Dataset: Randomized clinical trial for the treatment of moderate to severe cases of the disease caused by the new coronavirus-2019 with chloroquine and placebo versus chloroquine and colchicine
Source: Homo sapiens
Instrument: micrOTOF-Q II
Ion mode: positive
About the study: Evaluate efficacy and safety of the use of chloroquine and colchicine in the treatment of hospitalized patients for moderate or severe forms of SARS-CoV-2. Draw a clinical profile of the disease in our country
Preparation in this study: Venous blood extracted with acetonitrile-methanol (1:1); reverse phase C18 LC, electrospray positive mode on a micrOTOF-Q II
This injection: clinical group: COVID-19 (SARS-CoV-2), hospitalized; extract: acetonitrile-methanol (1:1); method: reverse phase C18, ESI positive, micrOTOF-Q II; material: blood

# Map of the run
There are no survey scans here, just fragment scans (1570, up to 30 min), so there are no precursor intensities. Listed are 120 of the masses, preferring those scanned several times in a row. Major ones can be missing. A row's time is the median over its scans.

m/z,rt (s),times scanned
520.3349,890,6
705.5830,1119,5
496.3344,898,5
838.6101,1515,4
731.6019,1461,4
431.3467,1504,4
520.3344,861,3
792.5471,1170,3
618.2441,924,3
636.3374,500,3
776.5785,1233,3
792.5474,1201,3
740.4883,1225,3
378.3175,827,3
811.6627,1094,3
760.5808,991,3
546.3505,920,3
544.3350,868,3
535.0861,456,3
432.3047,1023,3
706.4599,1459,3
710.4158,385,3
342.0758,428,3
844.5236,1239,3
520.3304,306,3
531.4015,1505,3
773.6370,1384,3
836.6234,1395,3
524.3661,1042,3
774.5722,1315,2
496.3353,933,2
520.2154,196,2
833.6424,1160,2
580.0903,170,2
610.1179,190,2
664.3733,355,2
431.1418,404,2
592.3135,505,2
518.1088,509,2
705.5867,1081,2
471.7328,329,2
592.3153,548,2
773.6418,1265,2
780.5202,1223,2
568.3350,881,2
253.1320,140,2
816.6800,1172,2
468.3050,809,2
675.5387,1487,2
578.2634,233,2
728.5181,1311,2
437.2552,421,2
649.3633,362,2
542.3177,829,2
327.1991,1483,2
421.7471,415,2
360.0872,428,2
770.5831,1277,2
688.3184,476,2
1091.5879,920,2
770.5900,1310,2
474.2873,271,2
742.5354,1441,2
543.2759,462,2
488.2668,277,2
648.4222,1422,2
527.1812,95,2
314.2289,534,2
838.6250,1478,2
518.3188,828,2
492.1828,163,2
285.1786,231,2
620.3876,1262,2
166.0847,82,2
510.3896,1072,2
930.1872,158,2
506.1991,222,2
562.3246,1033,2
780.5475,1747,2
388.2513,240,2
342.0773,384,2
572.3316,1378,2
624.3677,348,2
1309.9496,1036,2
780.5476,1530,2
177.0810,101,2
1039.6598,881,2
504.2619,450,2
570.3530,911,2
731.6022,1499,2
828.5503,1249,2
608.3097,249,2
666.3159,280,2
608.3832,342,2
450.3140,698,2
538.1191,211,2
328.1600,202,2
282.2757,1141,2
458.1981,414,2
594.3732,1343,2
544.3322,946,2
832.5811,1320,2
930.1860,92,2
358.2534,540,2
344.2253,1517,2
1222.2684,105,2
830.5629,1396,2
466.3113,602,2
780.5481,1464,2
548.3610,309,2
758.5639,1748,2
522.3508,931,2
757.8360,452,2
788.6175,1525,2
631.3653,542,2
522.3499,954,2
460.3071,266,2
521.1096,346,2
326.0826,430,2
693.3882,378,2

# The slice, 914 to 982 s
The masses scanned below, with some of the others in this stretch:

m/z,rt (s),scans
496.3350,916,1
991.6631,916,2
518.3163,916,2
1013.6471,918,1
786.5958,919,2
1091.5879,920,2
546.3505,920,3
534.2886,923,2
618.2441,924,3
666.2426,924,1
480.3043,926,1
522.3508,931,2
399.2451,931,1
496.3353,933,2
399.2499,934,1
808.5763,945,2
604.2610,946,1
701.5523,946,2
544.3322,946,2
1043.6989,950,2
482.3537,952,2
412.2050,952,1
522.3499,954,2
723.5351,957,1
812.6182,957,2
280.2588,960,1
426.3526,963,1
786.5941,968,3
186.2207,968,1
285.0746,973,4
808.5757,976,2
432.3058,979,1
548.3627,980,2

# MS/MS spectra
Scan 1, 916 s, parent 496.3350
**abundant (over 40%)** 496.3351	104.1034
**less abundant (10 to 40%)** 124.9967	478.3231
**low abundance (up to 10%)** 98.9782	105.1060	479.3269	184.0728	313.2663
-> Composition C24H51NO7P+; not identified further.

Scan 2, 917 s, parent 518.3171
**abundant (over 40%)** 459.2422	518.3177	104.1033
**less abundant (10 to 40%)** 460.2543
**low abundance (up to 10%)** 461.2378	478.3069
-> Probably LPC 16:0, C24H50NO7P, as [M+Na]+. A better scan would help confirm this.
Peak formulas, by exact mass: m/z 459.2422 C21H41NaO7P+ | m/z 518.3177 precursor

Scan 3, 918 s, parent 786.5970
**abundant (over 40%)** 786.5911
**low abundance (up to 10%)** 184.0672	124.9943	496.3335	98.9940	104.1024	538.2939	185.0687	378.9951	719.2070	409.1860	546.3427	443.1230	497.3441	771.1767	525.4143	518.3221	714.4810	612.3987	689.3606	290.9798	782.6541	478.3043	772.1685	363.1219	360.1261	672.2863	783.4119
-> Tentative composition C44H85NO8P+.

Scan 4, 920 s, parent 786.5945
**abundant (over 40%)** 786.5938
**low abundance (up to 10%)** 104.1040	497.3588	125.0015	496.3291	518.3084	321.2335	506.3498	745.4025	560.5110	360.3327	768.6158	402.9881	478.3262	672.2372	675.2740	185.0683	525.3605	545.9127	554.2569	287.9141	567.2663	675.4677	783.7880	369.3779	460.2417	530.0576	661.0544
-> Tentative composition C44H85NO8P+.

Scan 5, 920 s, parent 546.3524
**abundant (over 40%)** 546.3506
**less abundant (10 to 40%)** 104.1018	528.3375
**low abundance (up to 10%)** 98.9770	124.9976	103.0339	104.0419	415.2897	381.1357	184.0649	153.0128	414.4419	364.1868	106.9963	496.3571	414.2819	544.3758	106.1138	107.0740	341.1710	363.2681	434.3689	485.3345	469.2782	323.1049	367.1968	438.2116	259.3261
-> Composition C28H53NO7P+; not identified further.

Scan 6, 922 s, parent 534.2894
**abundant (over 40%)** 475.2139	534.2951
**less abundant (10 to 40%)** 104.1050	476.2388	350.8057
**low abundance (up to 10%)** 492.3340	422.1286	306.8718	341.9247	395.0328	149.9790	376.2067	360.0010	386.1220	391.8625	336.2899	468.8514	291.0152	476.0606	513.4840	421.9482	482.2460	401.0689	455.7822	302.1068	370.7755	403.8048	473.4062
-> Mass differences fit C3H9N to 475.2139. By mass alone: 104.1050 C5H14NO+. Formula: undetermined. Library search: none.

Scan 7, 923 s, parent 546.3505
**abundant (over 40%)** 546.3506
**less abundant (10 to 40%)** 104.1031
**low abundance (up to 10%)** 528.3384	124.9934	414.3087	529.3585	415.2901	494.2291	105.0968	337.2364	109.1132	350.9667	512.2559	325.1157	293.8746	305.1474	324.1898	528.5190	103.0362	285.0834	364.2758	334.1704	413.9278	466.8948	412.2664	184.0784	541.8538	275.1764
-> Tentative composition C26H54NNaO7P+.

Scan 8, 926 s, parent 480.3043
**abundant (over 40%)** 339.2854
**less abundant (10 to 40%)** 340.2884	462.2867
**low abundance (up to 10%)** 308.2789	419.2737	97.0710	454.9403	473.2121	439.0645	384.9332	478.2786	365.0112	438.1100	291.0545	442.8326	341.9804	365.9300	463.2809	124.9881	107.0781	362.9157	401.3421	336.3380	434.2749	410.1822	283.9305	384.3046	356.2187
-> Fragments are those of a lysophosphatidylethanolamine. Mass fits LPE 18:1, C23H46NO7P, as [M+H]+.
Peak formulas, by exact mass: m/z 339.2854 C21H39O3+ | m/z 463.2809 C23H44O7P+

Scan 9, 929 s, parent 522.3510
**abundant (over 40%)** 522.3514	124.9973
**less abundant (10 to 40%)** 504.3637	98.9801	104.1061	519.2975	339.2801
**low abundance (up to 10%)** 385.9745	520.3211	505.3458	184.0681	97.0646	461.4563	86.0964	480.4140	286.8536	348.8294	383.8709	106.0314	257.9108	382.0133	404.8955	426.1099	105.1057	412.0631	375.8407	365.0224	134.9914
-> Tentative composition C26H53NO7P+. Some main peaks are unassigned, so the spectrum may be mixed.

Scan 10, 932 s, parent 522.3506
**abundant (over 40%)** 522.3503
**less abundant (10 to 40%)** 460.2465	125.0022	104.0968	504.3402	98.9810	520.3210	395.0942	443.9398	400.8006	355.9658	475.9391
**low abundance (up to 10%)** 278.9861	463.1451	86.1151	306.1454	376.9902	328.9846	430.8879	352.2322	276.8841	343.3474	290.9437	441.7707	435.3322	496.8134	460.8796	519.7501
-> Tentative composition C26H53NO7P+. A better scan would help confirm this.

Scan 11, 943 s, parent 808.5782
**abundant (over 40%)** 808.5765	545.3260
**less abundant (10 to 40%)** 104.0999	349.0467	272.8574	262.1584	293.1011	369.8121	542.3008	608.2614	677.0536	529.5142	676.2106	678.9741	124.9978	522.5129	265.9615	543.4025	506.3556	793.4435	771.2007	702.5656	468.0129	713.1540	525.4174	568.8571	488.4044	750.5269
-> Composition C44H84NNaO8P+; not identified further. Another ion of the same compound would help confirm this.

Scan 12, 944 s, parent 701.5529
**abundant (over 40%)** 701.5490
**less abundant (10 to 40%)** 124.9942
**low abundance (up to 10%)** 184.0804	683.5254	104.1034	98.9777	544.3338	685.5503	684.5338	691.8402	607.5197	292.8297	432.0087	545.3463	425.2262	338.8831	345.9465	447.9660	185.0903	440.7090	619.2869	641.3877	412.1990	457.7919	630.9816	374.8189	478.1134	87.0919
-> Composition C39H78N2O6P+; not identified further. A better scan would help confirm this.

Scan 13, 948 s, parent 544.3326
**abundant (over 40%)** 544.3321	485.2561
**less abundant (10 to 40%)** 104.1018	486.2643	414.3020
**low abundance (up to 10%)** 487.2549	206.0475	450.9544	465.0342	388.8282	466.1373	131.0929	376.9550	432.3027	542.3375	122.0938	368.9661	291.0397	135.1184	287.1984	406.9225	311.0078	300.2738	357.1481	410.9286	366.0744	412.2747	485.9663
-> Tentative composition C26H52NNaO7P+. A better scan would help confirm this. Some main peaks are unassigned, so the spectrum may be mixed.

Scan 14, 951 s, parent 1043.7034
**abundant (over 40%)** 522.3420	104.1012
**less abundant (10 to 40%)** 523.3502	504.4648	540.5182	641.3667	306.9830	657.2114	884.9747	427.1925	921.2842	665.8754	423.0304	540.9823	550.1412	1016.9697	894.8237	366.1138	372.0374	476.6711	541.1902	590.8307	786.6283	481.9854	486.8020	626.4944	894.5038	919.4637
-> Composition C52H105N2O14P2+; not identified further. A better scan would help confirm this. Some main peaks are unassigned, so the spectrum may be mixed.

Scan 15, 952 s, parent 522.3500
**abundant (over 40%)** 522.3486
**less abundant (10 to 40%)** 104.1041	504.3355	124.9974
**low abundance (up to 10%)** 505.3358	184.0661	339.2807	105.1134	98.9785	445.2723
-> Tentative composition C26H53NO7P+. A better scan would help confirm this.

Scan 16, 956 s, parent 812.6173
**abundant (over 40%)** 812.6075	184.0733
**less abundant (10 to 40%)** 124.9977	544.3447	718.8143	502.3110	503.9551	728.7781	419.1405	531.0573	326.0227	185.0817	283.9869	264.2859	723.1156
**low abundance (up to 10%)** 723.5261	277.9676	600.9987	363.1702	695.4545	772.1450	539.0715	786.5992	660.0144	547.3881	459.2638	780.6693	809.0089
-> Level 3: PC 38:3 | C46H86NO8P | [M+H]+.
Peak formulas, by exact mass: m/z 124.9977 C2H6O4P+ | m/z 185.0817 C9H13O4+ | m/z 723.5261 C42H76O7P+ | m/z 786.5992 C44H85NO8P+ | m/z 812.6075 precursor

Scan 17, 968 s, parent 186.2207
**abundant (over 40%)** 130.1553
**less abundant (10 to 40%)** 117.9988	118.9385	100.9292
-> Tentative composition C12H28N+. Some main peaks are unassigned, so the spectrum may be mixed.

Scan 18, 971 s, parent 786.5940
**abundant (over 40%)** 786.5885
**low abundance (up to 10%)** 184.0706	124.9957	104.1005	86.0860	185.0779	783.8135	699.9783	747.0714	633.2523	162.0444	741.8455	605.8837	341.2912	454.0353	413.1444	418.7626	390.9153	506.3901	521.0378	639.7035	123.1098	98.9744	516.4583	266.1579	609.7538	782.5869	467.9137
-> phosphatidylcholine; PC 36:2; C44H84NO8P; [M+H]+.
Peak formulas, by exact mass: m/z 506.3901 C27H57NO5P+ | m/z 516.4583 C30H62NO5+

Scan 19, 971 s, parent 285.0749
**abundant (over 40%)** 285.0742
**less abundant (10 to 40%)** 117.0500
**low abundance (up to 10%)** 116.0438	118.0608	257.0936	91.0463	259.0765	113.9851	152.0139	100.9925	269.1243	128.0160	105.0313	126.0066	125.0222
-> Formula: undetermined. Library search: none.

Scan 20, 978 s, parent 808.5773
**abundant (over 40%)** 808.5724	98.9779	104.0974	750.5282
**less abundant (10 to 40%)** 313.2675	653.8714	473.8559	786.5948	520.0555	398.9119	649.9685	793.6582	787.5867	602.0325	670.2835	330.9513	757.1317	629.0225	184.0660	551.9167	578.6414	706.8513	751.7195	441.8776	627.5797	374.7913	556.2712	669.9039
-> Composition C44H84NNaO8P+; not identified further. Another ion of the same compound would help confirm this. Some main peaks are unassigned, so the spectrum may be mixed.

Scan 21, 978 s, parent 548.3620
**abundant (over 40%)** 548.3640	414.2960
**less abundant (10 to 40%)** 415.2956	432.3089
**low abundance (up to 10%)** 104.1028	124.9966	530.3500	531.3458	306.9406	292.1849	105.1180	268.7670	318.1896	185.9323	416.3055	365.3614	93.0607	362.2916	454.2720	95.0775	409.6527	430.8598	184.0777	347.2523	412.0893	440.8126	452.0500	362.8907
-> Mass differences fit H2O to 530.3500. Candidate ion formulas, none certain: C28H54NO7S+, score 0.14. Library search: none.

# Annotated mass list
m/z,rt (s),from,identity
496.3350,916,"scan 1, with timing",probably [M+H]+ of the molecule that gives 518.3163 (likely LPC 16:0)
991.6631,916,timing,probably [2M+H]+ of the molecule that gives 518.3163 (likely LPC 16:0)
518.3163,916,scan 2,"likely LPC 16:0, C24H50NO7P [M+Na]+"
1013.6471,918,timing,probably [2M+Na]+ of the molecule that gives 518.3163 (likely LPC 16:0)
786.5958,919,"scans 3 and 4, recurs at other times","tentatively C44H85NO8P+ (perhaps background, or a peak's tail)"
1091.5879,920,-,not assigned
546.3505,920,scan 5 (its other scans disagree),probably C28H53NO7P+
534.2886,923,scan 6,not assigned
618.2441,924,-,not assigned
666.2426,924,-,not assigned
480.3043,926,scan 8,"LPE 18:1, C23H46NO7P [M+H]+"
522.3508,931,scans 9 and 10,tentatively C26H53NO7P+ (the spectrum may be mixed)
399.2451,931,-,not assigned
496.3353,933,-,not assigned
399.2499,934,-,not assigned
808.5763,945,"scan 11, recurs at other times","probably C44H84NNaO8P+ (perhaps background, or a peak's tail)"
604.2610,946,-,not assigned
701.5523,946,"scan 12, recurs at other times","probably C39H78N2O6P+ (perhaps background, or a peak's tail)"
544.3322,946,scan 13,tentatively C26H52NNaO7P+ (the spectrum may be mixed)
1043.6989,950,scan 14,probably C52H105N2O14P2+ (the spectrum may be mixed)
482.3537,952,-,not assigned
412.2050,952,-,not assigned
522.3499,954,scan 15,tentatively C26H53NO7P+
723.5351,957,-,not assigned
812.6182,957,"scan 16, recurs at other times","PC 38:3, C46H86NO8P [M+H]+ (perhaps background, or a peak's tail)"
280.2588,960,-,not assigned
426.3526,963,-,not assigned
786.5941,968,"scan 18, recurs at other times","PC 36:2, C44H84NO8P [M+H]+ (perhaps background, or a peak's tail)"
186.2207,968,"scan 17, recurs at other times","tentatively C12H28N+ (the spectrum may be mixed) (perhaps background, or a peak's tail)"
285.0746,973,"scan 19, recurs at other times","not assigned (perhaps background, or a peak's tail)"
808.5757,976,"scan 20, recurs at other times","probably C44H84NNaO8P+ (the spectrum may be mixed) (perhaps background, or a peak's tail)"
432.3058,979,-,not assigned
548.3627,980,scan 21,not assigned

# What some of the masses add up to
- At 916 s, 4 masses probably come from one molecule, likely LPC 16:0 (C24H50NO7P): 518.3163 [M+Na]+, 496.3350 [M+H]+, 991.6631 [2M+H]+ and 1013.6471 [2M+Na]+.